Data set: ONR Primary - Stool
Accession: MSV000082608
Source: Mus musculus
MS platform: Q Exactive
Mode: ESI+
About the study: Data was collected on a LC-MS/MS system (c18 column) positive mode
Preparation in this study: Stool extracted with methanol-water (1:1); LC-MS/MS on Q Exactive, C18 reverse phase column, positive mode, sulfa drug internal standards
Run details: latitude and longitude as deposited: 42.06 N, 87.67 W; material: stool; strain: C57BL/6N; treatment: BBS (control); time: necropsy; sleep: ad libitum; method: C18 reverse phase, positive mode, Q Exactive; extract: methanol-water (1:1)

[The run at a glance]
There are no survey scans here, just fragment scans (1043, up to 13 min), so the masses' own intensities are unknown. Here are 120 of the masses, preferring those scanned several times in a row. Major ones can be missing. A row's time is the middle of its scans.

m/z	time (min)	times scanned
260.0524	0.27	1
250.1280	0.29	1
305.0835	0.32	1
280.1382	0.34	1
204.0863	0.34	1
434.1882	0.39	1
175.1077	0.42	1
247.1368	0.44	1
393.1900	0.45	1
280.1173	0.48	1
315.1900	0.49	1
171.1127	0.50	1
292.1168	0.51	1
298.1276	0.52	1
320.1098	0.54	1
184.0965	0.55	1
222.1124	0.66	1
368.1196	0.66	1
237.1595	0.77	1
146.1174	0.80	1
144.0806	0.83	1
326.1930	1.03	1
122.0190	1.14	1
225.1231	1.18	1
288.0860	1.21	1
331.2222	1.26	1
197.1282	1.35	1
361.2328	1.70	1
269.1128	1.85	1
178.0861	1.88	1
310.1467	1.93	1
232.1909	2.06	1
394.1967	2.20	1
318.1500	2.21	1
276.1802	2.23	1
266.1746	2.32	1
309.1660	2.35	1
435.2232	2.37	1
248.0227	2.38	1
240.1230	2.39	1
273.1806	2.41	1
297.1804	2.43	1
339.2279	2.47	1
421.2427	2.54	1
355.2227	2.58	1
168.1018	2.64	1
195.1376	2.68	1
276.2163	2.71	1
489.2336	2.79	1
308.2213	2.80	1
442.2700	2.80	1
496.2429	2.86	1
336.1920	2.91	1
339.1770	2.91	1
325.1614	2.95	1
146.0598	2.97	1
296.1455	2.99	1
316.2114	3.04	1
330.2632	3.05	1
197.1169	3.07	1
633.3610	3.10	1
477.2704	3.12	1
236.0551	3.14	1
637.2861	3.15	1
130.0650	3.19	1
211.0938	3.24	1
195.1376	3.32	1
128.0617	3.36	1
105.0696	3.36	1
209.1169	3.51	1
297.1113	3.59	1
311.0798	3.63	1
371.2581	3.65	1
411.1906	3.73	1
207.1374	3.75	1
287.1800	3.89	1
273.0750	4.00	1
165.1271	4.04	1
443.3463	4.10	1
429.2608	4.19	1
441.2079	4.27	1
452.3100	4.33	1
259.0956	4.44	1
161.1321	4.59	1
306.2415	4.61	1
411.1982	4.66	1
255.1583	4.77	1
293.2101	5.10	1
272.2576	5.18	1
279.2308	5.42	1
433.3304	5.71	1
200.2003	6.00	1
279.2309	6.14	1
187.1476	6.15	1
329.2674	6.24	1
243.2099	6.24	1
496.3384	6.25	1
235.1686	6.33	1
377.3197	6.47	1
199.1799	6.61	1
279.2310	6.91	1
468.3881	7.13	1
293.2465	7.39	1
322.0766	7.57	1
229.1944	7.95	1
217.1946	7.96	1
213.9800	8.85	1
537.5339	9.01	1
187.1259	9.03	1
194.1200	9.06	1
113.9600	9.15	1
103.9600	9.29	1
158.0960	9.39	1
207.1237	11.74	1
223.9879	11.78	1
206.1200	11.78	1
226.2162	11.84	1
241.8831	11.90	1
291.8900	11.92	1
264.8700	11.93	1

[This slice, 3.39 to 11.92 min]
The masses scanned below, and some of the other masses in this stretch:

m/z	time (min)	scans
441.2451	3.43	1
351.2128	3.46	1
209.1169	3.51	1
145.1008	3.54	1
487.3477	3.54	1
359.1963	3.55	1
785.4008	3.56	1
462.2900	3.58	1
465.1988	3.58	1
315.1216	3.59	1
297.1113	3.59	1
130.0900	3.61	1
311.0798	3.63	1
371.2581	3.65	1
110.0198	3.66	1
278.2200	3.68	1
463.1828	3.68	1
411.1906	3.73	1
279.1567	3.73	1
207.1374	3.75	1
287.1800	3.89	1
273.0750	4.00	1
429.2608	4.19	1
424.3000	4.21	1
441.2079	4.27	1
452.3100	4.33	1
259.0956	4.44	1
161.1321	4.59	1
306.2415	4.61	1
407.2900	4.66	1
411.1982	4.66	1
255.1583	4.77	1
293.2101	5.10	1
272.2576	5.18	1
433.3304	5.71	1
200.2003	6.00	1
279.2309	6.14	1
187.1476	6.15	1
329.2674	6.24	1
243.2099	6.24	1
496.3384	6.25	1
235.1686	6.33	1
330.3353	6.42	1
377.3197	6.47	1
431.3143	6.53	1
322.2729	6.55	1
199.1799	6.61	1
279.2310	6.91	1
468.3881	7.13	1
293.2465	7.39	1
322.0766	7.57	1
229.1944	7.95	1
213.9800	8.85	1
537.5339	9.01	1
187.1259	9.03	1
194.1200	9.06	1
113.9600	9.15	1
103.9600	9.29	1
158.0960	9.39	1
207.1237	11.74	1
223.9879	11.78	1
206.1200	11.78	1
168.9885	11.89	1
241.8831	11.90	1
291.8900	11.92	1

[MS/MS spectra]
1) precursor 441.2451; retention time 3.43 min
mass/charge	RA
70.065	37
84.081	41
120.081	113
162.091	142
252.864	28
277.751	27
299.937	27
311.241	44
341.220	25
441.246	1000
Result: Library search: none. No formula scored well. Low-mass fragments fit 120.081 C8H10N+, 84.081 C5H10N+, 70.065 C4H8N+.

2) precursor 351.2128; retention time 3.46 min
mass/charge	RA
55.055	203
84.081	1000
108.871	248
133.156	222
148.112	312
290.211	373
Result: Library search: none. No formula scored well. Low-mass fragments fit 148.112 C10H14N+, 84.081 C5H10N+, 55.055 C4H7+.

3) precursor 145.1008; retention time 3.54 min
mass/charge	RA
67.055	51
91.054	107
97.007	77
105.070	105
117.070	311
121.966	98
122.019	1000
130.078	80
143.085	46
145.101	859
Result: Ion formula C11H13+; adduct and structure open.

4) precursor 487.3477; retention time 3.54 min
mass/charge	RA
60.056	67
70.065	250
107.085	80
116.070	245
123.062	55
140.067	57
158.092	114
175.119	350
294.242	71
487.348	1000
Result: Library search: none. Candidate ion formulas, none certain: C24H47N4O6+, score 0.19. Low-mass fragments fit 158.092 C6H12N3O2+, 116.070 C5H10NO2+, 107.085 C8H11+, 70.065 C4H8N+.

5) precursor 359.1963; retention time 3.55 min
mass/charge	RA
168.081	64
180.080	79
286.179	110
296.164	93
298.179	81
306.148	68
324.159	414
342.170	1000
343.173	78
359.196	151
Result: C20H27N2O4+; most likely C20H26N2O4 as [M+H]+. No structure assigned.
Peaks:
  m/z 359.196 C20H27N2O4+ (precursor)
  m/z 342.170 C20H24NO4+ (NH3 lost)
  m/z 324.159 C20H22NO3+ (H2O + NH3 lost)
  m/z 306.148 C20H20NO2+ (2 H2O + NH3 lost)
  m/z 298.179 C19H24NO2+ (CH3NO2 lost)
  m/z 296.164 C19H22NO2+ (CH5NO2 lost)
  m/z 286.179 C18H24NO2+ (C2H3NO2 lost)
  m/z 180.080 C13H10N+ (C7H17NO4 lost)
  m/z 168.081 C12H10N+ (C8H17NO4 lost)
Structure candidates for C20H26N2O4 [M+H]+, most likely first:
  17% O=C(O)CCCCCCCC1NC(C(=O)O)Cc2c1[nH]c1ccccc21 (in silico)
  83% something else

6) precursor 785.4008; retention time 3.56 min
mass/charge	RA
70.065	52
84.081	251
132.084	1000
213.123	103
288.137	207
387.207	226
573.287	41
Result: C38H57N8O8S+; most likely C38H56N8O8S as [M+H]+. No structure assigned.
Peaks:
  m/z 132.084 C6H14NS+
  m/z 84.081 C5H10N+
  m/z 70.065 C4H8N+
Structure candidates for C38H56N8O8S [M+H]+, most likely first:
  10% CSCCC(C(=O)NC(CCC(N)=O)C(=O)NC(C(=O)NC(Cc1c[nH]c2ccccc12)C(=O)N1CCCC1C(=O)N1CCCC1C(=O)O)C(C)C)N(C)C (in silico)
  90% something else

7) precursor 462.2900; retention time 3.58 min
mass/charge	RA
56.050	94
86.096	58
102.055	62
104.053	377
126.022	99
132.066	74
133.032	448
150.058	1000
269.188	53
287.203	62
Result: Tentative composition C23H44NO6S+.
Peaks:
  m/z 287.203 C16H31O2S+ (C7H13NO4 lost)
  m/z 150.058 C5H12NO2S+
  m/z 133.032 C5H9O2S+
  m/z 132.066 C5H10NO3+
  m/z 126.022 C2H8NO3S+
  m/z 104.053 C4H10NS+
  m/z 102.055 C4H8NO2+
  m/z 86.096 C5H12N+
  m/z 56.050 C3H6N+

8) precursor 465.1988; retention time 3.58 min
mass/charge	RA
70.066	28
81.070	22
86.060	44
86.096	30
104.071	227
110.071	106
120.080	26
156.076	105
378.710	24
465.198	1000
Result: C24H30N2NaO6+; most likely C24H30N2O6 as [M+Na]+. No structure assigned. Class: Cinnamic acids and derivatives. Another ion of the same compound would help confirm this.
Peaks:
  m/z 465.198 C24H30N2NaO6+ (precursor)
  m/z 120.080 C8H10N+
  m/z 104.071 C4H10NO2+
  m/z 86.096 C5H12N+
  m/z 86.060 C4H8NO+
  m/z 81.070 C6H9+
  m/z 70.066 C4H8N+

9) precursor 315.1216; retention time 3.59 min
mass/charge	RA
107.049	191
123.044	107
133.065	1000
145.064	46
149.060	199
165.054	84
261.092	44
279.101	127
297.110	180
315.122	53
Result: C18H19O5+; most likely C18H18O5 as [M+H]+. No structure assigned. Class: Furanoid lignans.
Peaks:
  m/z 315.122 C18H19O5+ (precursor)
  m/z 297.110 C18H17O4+ (H2O lost)
  m/z 279.101 C18H15O3+ (2 H2O lost)
  m/z 165.054 C9H9O3+ (C9H10O2 lost)
  m/z 149.060 C9H9O2+ (C9H10O3 lost)
  m/z 145.064 C10H9O+ (C8H10O4 lost)
  m/z 133.065 C9H9O+ (C9H10O4 lost)
  m/z 123.044 C7H7O2+ (C11H12O3 lost)
  m/z 107.049 C7H7O+
Structure candidates for C18H18O5 [M+H]+, most likely first:
  26% 5-Hydroxyenterolactone, O=C1OCC(Cc2cccc(O)c2)C1Cc1cc(O)cc(O)c1
  10% 4'-Hydroxyenterolactone, O=C1OCC(Cc2ccc(O)c(O)c2)C1Cc1cccc(O)c1
  8% 4-Hydroxyenterolactone, O=C1OCC(Cc2cccc(O)c2)C1Cc1ccc(O)c(O)c1
  4% 6'-Hydroxyenterolactone, O=C1OCC(Cc2cc(O)ccc2O)C1Cc1cccc(O)c1
  4% 6-Hydroxyenterolactone, O=C1OCC(Cc2cccc(O)c2)C1Cc1cc(O)ccc1O
  48% something else

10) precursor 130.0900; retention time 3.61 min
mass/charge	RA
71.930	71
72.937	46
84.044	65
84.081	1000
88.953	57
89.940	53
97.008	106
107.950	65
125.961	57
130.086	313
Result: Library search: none. No formula scored well.

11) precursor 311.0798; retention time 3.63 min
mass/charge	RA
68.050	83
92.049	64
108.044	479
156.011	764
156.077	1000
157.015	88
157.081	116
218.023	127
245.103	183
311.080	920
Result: [M+H]+ of C12H14N4O4S, probably Sulfadimethoxine, COc1cc(NS(=O)(=O)c2ccc(N)cc2)nc(OC)n1. Class: Benzene and substituted derivatives.
Peaks:
  m/z 311.080 C12H15N4O4S+ (precursor)
  m/z 245.103 C12H13N4O2+ (H2O2S lost)
  m/z 218.023 C6H8N3O4S+ (C6H7N lost)
  m/z 156.077 C6H10N3O2+ (C6H5NO2S lost)
  m/z 156.011 C6H6NO2S+ (C6H9N3O2 lost)
  m/z 108.044 C6H6NO+
  m/z 92.049 C6H6N+
  m/z 68.050 C4H6N+
Structure candidates for C12H14N4O4S [M+H]+, most likely first:
  79% Sulfadimethoxine, COc1cc(NS(=O)(=O)c2ccc(N)cc2)nc(OC)n1
  9% sulphamoprine, COc1cc(OC)nc(NS(=O)(=O)c2ccc(N)cc2)n1
  5% Sulfadoxine, COc1ncnc(NS(=O)(=O)c2ccc(N)cc2)c1OC
  7% something else

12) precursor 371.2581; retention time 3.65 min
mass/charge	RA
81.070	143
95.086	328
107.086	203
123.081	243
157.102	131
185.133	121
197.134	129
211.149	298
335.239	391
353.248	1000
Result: C24H35O3+; most likely C24H38O5 as [M+H-2H2O]+. No structure assigned. Class: Steroids and steroid derivatives.
Peaks:
  m/z 353.248 C24H33O2+ (H2O lost)
  m/z 185.133 C14H17+ (C10H18O3 lost)
  m/z 123.081 C8H11O+
  m/z 107.086 C8H11+
  m/z 95.086 C7H11+
  m/z 81.070 C6H9+
Structure candidates for C24H38O5 [M+H-2H2O]+, most likely first:
  12% CC(CCC(=O)O)C1CCC2C3C(=CC(O)C12C)C1(C)CCC(O)CC1CC3O
  10% CC(CCC(=O)O)C1CCC2C3C(=O)C(O)C4CC(O)CCC4(C)C3CCC12C
  3% CC(CCC(=O)O)C1CCC2C3C(O)C=C4CC(O)CCC4(C)C3C(O)CC12C
  75% something else

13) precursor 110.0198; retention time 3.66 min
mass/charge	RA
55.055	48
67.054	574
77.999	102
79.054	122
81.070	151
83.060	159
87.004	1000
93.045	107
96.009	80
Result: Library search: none. No formula scored well.

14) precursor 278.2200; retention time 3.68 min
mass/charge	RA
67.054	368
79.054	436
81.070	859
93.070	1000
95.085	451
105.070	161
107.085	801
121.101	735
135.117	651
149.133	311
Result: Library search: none. No formula scored well. Low-mass fragments fit 95.085 C7H11+, 81.070 C6H9+, 67.054 C5H7+.

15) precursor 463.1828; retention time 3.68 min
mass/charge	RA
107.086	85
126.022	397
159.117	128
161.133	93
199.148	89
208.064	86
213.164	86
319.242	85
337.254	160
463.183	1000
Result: [M+Na]+ of C24H28N2O6, probably Diferuloyl putrescine, COc1cc(C=CC(=O)NCCCCNC(=O)C=Cc2ccc(O)c(OC)c2)ccc1O. Another ion of the same compound would help confirm this.
Peaks:
  m/z 463.183 C24H28N2NaO6+ (precursor)
  m/z 213.164 C16H21+
  m/z 199.148 C15H19+
  m/z 161.133 C12H17+
  m/z 159.117 C12H15+
  m/z 107.086 C8H11+

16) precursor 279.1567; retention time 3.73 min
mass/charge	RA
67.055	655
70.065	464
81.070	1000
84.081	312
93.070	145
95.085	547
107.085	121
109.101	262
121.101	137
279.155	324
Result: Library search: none. Candidate ion formulas, none certain: C10H24N4O3P+, score 0.47. Low-mass fragments fit 121.101 C9H13+, 109.101 C8H13+, 107.085 C8H11+, 95.085 C7H11+, 93.070 C7H9+, 84.081 C5H10N+, 81.070 C6H9+, 70.065 C4H8N+, 67.055 C5H7+.

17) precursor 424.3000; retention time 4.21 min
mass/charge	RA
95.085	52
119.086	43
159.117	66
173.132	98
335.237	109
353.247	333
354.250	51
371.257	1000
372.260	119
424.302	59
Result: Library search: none. No formula scored well. Low-mass fragments fit 173.132 C13H17+, 159.117 C12H15+, 95.085 C7H11+.

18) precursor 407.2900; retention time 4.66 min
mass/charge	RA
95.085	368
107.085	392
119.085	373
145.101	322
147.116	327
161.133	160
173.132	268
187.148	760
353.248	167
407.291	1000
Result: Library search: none. Candidate ion formulas, none certain: C23H39N2O4+, score 0.87. If right, neutral C23H38N2O4, [M+H]+. Assuming C23H39N2O4+: assigned ions: 187.148 C14H19+, 173.132 C13H17+, 161.133 C12H17+, 147.116 C11H15+, 145.101 C11H13+, 119.085 C9H11+, 107.085 C8H11+, 95.085 C7H11+.

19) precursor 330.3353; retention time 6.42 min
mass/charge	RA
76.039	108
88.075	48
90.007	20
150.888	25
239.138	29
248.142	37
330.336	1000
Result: Ion formula C20H44NO2+; adduct and structure open.

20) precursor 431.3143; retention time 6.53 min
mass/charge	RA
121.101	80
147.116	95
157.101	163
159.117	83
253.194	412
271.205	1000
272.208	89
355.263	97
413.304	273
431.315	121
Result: Level 3: related to the [M+H]+ ion of diosgenin, CC1CCC2(OC1)OC1CC3C4CC=C5CC(O)CCC5(C)C4CCC3(C)C1C2C, with +O (+15.9949 Da). Likely C27H42O4, observed as [M+H]+. Likely change: an extra oxygen (hydroxylated or oxidized form). Treat the relationship as a lead only.
Peaks:
  m/z 431.315 C27H43O4+ (precursor)
  m/z 271.205 C19H27O+ (C8H16O3 lost)
  m/z 253.194 C19H25+ (C8H18O4 lost)
  m/z 159.117 C12H15+
  m/z 157.101 C12H13+
  m/z 147.116 C11H15+
  m/z 121.101 C9H13+

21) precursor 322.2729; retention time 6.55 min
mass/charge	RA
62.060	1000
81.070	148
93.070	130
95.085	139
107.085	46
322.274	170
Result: C20H36NO2+; most likely C20H35NO2 as [M+H]+. No structure assigned. Class: Organonitrogen compounds.
Peaks:
  m/z 322.274 C20H36NO2+ (precursor)
  m/z 107.085 C8H11+
  m/z 95.085 C7H11+
  m/z 93.070 C7H9+
  m/z 81.070 C6H9+
  m/z 62.060 C2H8NO+

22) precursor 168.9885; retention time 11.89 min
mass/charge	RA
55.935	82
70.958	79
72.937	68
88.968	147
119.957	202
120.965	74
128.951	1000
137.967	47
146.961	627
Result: Likely inorganic or metal-containing ion.

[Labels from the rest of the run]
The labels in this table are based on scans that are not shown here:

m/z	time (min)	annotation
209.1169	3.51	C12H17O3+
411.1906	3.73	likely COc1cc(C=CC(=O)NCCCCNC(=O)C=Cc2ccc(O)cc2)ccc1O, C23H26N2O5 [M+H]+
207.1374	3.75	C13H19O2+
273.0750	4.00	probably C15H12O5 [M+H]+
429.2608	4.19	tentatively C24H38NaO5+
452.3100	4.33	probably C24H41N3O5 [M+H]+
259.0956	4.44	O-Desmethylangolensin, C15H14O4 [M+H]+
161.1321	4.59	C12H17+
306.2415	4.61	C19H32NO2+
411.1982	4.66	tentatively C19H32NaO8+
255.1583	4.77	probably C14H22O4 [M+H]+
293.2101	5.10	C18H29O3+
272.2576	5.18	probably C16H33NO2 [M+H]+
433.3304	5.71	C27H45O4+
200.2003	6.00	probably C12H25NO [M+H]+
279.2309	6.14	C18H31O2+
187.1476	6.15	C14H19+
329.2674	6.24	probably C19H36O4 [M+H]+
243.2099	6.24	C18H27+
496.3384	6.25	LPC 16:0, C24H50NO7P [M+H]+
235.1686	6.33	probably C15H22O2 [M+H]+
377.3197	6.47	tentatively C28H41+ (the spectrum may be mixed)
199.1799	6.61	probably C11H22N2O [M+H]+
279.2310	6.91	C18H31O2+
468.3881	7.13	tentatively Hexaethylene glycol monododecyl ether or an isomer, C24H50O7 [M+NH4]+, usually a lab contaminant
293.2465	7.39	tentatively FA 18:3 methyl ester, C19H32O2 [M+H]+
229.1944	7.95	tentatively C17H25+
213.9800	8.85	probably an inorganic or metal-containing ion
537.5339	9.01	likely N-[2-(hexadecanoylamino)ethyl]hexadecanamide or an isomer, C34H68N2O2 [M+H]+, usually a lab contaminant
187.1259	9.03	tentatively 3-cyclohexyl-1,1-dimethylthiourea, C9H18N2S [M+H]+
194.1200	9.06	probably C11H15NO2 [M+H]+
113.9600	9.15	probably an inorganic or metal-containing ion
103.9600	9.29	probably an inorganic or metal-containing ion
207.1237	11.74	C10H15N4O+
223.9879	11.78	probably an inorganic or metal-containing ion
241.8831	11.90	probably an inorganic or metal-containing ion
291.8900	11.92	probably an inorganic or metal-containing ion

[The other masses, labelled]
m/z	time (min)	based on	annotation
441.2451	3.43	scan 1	no label
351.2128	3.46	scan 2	no label
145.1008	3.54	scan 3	probably C11H13+
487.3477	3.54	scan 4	no label
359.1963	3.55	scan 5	probably C20H26N2O4 [M+H]+
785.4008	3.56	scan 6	probably C38H56N8O8S [M+H]+
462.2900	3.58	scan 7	tentatively C23H44NO6S+
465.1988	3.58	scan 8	probably C24H30N2O6 [M+Na]+
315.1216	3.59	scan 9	probably C18H18O5 [M+H]+
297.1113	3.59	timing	probably [M+H-H2O]+ of the molecule that gives 315.1216 (C18H18O5)
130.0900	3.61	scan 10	no label
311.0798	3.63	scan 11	likely Sulfadimethoxine, C12H14N4O4S [M+H]+, often an added standard
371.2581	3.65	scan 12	probably C24H38O5 [M+H-2H2O]+
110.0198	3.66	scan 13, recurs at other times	no label (perhaps background, or a peak's tail)
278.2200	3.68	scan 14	no label
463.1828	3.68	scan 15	likely Diferuloyl putrescine, C24H28N2O6 [M+Na]+
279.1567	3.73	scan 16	no label
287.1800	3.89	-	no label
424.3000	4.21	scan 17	no label
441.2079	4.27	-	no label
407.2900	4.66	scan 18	no label
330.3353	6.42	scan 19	C20H44NO2+
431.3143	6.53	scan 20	probably C27H42O4 [M+H]+
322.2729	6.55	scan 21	probably C20H35NO2 [M+H]+
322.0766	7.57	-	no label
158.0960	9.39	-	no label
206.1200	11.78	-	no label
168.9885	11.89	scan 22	probably an inorganic or metal-containing ion

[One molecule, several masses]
- At 3.59 min, 2 masses probably come from one molecule, C18H18O5: 315.1216 [M+H]+ and 297.1113 [M+H-H2O]+.